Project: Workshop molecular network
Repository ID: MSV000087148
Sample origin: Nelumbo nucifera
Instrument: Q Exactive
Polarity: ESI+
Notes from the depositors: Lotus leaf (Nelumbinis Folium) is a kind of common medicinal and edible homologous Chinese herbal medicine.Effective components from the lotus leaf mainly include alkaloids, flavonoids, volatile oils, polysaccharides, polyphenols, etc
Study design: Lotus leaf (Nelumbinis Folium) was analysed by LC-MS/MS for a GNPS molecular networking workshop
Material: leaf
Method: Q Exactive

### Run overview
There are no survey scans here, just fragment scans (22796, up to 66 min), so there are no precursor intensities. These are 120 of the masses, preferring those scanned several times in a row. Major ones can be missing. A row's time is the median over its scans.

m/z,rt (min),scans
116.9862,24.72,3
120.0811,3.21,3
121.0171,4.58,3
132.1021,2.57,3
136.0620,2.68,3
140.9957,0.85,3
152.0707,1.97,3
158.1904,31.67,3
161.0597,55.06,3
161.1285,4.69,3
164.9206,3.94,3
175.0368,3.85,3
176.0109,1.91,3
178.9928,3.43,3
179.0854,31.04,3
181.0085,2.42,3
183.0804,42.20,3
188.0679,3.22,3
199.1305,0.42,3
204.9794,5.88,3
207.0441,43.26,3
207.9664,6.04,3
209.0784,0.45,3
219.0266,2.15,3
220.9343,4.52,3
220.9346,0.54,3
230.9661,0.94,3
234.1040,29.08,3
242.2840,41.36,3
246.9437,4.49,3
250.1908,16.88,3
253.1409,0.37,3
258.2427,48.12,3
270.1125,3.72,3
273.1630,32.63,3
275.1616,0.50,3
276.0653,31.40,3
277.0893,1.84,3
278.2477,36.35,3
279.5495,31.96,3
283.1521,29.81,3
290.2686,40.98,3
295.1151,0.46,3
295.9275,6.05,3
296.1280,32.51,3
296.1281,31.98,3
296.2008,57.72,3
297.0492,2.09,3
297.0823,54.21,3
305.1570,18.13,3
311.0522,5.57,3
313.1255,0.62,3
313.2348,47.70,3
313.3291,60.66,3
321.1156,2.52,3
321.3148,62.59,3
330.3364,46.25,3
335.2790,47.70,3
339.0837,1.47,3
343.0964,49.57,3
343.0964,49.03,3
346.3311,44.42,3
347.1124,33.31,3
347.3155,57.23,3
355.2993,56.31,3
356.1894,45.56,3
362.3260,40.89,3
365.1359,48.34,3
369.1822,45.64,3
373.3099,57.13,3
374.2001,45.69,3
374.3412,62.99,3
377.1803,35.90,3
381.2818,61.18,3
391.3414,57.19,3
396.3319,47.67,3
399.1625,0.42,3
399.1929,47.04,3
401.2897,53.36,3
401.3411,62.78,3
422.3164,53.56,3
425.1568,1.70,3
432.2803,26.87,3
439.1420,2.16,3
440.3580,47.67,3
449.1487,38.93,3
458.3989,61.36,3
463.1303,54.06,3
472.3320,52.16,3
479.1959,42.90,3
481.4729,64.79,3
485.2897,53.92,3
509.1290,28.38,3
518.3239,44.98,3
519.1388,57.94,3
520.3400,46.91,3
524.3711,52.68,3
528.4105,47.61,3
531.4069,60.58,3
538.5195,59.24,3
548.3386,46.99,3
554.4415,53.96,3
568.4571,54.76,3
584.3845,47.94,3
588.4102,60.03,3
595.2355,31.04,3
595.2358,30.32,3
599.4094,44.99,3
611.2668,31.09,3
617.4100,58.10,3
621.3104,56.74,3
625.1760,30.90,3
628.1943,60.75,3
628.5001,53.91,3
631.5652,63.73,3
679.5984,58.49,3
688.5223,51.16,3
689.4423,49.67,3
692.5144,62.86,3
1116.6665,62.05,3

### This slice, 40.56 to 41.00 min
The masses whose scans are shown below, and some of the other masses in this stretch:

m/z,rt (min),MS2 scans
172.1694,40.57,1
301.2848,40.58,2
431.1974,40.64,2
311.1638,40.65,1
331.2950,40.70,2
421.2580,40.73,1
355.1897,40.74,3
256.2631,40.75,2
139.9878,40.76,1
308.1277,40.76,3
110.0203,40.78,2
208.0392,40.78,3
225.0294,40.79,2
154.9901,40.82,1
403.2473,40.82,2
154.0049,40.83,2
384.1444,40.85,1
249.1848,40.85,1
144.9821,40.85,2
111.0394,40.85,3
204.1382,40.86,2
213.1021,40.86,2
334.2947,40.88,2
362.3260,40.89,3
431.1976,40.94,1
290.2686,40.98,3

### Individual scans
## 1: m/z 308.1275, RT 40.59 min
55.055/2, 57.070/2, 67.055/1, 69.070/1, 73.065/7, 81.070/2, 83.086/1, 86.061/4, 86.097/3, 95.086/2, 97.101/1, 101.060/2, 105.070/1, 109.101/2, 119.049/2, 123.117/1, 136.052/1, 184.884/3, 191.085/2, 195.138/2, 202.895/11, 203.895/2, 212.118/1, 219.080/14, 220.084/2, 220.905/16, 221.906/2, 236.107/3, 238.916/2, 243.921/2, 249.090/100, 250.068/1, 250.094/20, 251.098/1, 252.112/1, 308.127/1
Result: Ion formula C19H18NO3+; adduct and structure open.
Peak formulas, by exact mass:
  73.065 C4H9O+
  219.080 C16H11O+
  249.090 C17H13O2+
  308.127 C19H18NO3+ precursor

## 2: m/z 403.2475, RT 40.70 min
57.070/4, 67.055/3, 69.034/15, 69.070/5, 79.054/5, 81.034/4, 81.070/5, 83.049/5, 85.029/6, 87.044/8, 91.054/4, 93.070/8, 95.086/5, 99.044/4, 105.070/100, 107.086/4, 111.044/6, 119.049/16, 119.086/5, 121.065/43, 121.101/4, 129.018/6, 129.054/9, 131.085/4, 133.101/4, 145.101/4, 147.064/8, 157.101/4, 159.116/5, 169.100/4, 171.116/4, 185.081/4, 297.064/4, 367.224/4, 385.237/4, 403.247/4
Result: Ion formula C24H35O5+; adduct and structure open. Another ion of the same compound would help confirm this.
Peak formulas, by exact mass:
  69.034 C4H5O+
  69.070 C5H9+
  79.054 C6H7+
  81.034 C5H5O+
  81.070 C6H9+
  83.049 C5H7O+
  85.029 C4H5O2+
  87.044 C4H7O2+
  93.070 C7H9+
  95.086 C7H11+
  105.070 C8H9+
  107.086 C8H11+
  111.044 C6H7O2+
  119.049 C8H7O+
  119.086 C9H11+
  121.065 C8H9O+
  121.101 C9H13+
  129.018 C5H5O4+
  129.054 C6H9O3+
  131.085 C10H11+
  133.101 C10H13+
  145.101 C11H13+
  147.064 C6H11O4+
  159.116 C12H15+
  185.081 C9H13O4+
  403.247 C24H35O5+ precursor

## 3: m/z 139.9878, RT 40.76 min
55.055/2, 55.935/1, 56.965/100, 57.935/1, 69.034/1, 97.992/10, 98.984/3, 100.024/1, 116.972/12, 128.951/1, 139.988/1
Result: Likely inorganic or metal-containing ion.

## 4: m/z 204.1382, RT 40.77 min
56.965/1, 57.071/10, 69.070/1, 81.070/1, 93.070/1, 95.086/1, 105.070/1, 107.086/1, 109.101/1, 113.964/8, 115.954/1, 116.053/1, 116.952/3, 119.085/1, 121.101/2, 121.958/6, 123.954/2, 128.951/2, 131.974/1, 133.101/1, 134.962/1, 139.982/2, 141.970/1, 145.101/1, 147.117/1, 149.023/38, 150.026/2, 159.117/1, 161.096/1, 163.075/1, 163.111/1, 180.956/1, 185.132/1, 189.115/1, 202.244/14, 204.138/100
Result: Ion formula probably C13H18NO+.

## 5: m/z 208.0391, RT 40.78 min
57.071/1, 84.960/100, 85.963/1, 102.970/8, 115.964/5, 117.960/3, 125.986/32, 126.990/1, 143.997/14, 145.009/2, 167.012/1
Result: Reads as calcium adduct ion (CaC7H10N3O2+).

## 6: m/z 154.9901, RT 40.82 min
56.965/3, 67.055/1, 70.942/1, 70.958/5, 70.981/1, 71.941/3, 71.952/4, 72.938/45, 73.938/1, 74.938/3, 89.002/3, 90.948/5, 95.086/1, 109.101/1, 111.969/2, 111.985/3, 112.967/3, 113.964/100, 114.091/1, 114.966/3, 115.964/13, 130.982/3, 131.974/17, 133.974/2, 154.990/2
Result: Likely inorganic or metal-containing ion.

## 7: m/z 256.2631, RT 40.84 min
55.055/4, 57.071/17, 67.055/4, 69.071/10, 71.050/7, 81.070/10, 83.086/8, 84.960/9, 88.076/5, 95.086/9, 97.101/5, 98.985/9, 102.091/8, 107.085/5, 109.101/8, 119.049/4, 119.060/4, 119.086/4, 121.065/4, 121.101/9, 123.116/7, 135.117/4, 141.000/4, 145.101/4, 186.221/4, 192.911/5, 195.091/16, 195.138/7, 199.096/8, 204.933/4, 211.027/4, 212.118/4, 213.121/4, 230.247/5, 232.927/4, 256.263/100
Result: Ion formula probably C16H34NO+.
Peak formulas, by exact mass:
  55.055 C4H7+
  57.071 C4H9+
  67.055 C5H7+
  69.071 C5H9+
  71.050 C4H7O+
  81.070 C6H9+
  83.086 C6H11+
  88.076 C4H10NO+
  95.086 C7H11+
  97.101 C7H13+
  102.091 C5H12NO+
  107.085 C8H11+
  109.101 C8H13+
  121.101 C9H13+
  123.116 C9H15+
  135.117 C10H15+
  186.221 C12H28N+
  256.263 C16H34NO+ precursor

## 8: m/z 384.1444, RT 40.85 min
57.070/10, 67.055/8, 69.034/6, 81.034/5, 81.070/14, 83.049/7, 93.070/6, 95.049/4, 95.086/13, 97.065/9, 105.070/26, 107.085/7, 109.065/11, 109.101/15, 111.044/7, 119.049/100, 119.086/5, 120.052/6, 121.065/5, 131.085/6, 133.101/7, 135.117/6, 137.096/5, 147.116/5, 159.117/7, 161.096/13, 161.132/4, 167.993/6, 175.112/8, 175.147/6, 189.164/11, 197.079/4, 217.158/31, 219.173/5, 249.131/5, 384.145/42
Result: Ranked ion formulas (unconfirmed): C21H22NO6+ 0.88. Top candidate: [M+H]+ of C21H21NO6. Assuming C21H22NO6+: peaks explained: 175.112 C12H15O+, 161.132 C12H17+, 161.096 C11H13O+, 159.117 C12H15+, 147.116 C11H15+, 137.096 C9H13O+, 135.117 C10H15+, 133.101 C10H13+, 131.085 C10H11+, 121.065 C8H9O+, 119.086 C9H11+, 119.049 C8H7O+, 111.044 C6H7O2+, 109.101 C8H13+, 109.065 C7H9O+, 107.085 C8H11+, 105.070 C8H9+, 97.065 C6H9O+, 95.086 C7H11+, 95.049 C6H7O+, 93.070 C7H9+, 83.049 C5H7O+, 81.070 C6H9+, 81.034 C5H5O+, 69.034 C4H5O+, 67.055 C5H7+, 57.070 C4H9+.

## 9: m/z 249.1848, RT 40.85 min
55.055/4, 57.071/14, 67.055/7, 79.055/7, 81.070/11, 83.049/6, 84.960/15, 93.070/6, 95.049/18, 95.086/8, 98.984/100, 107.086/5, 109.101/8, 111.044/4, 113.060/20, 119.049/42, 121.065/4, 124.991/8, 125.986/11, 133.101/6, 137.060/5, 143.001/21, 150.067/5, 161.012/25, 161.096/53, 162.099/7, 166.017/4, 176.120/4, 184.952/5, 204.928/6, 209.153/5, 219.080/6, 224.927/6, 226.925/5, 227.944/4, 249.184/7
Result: Ion C16H25O2+, likely [M+H]+ of C16H24O2; structure open.

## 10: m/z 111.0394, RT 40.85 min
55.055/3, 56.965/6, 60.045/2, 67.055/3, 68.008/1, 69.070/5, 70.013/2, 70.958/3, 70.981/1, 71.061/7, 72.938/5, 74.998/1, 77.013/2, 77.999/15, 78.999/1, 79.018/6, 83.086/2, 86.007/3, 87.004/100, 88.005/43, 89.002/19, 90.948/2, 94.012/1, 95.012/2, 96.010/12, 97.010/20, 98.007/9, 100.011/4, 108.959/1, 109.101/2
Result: Unassigned.

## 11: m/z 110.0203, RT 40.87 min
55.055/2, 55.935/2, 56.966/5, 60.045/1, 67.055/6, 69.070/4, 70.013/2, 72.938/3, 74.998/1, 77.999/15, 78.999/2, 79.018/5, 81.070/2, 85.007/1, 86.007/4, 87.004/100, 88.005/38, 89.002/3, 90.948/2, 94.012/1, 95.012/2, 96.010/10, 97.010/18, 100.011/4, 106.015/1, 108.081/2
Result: Likely inorganic or metal-containing ion. A better scan would help confirm this.

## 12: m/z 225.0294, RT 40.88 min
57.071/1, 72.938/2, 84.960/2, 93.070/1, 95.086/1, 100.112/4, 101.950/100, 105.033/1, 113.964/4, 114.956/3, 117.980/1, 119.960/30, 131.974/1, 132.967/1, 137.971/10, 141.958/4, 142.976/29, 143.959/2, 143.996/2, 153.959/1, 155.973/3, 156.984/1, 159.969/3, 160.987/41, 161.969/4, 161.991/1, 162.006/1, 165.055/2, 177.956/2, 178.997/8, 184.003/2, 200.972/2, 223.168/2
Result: Likely inorganic or metal-containing ion.

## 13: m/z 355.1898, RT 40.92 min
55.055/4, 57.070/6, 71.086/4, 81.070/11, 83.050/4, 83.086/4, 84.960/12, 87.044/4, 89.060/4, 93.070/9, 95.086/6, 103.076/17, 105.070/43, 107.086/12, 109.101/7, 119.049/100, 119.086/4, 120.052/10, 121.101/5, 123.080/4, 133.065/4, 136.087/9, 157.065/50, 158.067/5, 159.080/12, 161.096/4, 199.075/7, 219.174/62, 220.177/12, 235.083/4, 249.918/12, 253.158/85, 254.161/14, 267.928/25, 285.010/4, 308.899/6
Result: Ion C22H27O4+, likely [M+H]+ of C22H26O4; structure open. Likely class: Steroids and steroid derivatives.
Candidates for C22H26O4 [M+H]+, with the chance of each:
  0.11 CC(=O)Oc1ccc2c(c1)C=CC1C2CCC2(C)C(OC(C)=O)CCC12 (in silico)
  0.89 not listed
Peak formulas, by exact mass:
  55.055 C4H7+
  57.070 C4H9+
  81.070 C6H9+
  83.050 C5H7O+
  93.070 C7H9+
  95.086 C7H11+
  103.076 C5H11O2+
  105.070 C8H9+
  107.086 C8H11+
  109.101 C8H13+
  119.049 C8H7O+
  121.101 C9H13+
  123.080 C8H11O+
  157.065 C11H9O+
  159.080 C11H11O+
  161.096 C11H13O+
  199.075 C13H11O2+
  219.174 C15H23O+
  253.158 C18H21O+

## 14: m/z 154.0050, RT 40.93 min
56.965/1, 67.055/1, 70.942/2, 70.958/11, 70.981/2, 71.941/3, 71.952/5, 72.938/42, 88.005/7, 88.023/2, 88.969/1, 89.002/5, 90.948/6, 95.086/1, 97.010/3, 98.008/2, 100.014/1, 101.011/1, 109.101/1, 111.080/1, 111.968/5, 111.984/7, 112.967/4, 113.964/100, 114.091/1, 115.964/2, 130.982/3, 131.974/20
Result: Likely inorganic or metal-containing ion.

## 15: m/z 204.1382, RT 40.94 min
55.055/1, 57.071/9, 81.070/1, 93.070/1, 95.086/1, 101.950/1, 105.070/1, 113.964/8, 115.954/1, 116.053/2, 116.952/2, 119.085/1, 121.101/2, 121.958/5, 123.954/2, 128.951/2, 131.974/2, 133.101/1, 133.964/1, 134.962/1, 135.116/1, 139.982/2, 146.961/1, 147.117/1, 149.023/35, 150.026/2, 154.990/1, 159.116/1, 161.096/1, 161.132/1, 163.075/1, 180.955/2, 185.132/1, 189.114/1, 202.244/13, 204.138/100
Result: Ion formula probably C13H18NO+.

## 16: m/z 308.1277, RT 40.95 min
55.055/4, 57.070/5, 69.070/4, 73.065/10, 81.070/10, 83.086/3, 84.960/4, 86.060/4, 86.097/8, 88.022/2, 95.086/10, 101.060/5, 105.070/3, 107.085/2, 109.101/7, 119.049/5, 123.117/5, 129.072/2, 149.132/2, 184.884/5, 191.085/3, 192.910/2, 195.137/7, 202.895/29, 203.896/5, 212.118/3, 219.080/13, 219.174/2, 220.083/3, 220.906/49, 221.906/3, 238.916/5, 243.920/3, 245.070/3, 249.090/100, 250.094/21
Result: Low-mass fragments fit 119.049 C8H7O+, 109.101 C8H13+, 101.060 C5H9O2+, 95.086 C7H11+, 86.097 C5H12N+, 81.070 C6H9+.

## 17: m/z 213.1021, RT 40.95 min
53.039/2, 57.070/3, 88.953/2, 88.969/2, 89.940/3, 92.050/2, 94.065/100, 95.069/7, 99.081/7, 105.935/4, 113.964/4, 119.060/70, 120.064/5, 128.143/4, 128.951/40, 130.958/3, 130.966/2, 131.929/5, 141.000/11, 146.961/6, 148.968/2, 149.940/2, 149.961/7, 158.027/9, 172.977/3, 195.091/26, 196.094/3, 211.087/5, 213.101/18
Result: [M+H]+ of C13H12N2O, probably 1,3-Diphenylurea, O=C(Nc1ccccc1)Nc1ccccc1.
Candidates for C13H12N2O [M+H]+, with the chance of each:
  0.73 1,3-Diphenylurea, O=C(Nc1ccccc1)Nc1ccccc1
  0.27 not listed
Peak formulas, by exact mass:
  94.065 C6H8N+
  119.060 C7H7N2+
  195.091 C13H11N2+
  213.101 C13H13N2O+ precursor

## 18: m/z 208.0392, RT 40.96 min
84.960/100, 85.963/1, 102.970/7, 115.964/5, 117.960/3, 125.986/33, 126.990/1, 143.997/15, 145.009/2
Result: Reads as calcium adduct ion (CaC7H10N3O2+).

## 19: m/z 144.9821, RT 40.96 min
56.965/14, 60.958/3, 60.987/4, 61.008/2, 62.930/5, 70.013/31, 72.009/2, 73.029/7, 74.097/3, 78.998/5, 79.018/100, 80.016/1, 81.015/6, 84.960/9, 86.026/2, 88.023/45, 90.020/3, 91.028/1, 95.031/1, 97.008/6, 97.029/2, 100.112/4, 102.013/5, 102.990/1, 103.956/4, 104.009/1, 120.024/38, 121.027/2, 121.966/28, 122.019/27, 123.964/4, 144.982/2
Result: Not annotated.

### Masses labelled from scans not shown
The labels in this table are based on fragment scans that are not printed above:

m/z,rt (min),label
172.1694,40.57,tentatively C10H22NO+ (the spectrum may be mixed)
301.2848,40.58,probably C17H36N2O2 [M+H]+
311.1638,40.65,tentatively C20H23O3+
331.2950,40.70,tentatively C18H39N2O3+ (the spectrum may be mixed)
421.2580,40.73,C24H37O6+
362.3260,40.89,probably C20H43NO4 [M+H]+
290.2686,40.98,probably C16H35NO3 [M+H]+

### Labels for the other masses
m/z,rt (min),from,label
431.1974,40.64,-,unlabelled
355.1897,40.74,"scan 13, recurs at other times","probably C22H26O4 [M+H]+ (perhaps background, or a peak's tail)"
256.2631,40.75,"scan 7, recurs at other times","tentatively C16H34NO+ (perhaps background, or a peak's tail)"
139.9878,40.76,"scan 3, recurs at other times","probably an inorganic or metal-containing ion (perhaps background, or a peak's tail)"
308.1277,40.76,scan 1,C19H18NO3+
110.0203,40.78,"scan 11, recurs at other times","probably an inorganic or metal-containing ion (perhaps background, or a peak's tail)"
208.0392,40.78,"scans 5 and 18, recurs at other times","probably a calcium adduct ion (perhaps background, or a peak's tail)"
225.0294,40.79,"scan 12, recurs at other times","probably an inorganic or metal-containing ion (perhaps background, or a peak's tail)"
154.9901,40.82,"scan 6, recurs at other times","probably an inorganic or metal-containing ion (perhaps background, or a peak's tail)"
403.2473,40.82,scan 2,probably C24H35O5+
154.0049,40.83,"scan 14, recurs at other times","probably an inorganic or metal-containing ion (perhaps background, or a peak's tail)"
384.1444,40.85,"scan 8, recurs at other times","unlabelled (perhaps background, or a peak's tail)"
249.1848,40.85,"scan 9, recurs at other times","probably C16H24O2 [M+H]+ (perhaps background, or a peak's tail)"
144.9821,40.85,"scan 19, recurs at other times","unlabelled (perhaps background, or a peak's tail)"
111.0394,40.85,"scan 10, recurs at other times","unlabelled (perhaps background, or a peak's tail)"
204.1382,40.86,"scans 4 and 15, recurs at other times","tentatively C13H18NO+ (perhaps background, or a peak's tail)"
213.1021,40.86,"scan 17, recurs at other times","likely 1,3-Diphenylurea, C13H12N2O [M+H]+, usually a lab contaminant (perhaps background, or a peak's tail)"
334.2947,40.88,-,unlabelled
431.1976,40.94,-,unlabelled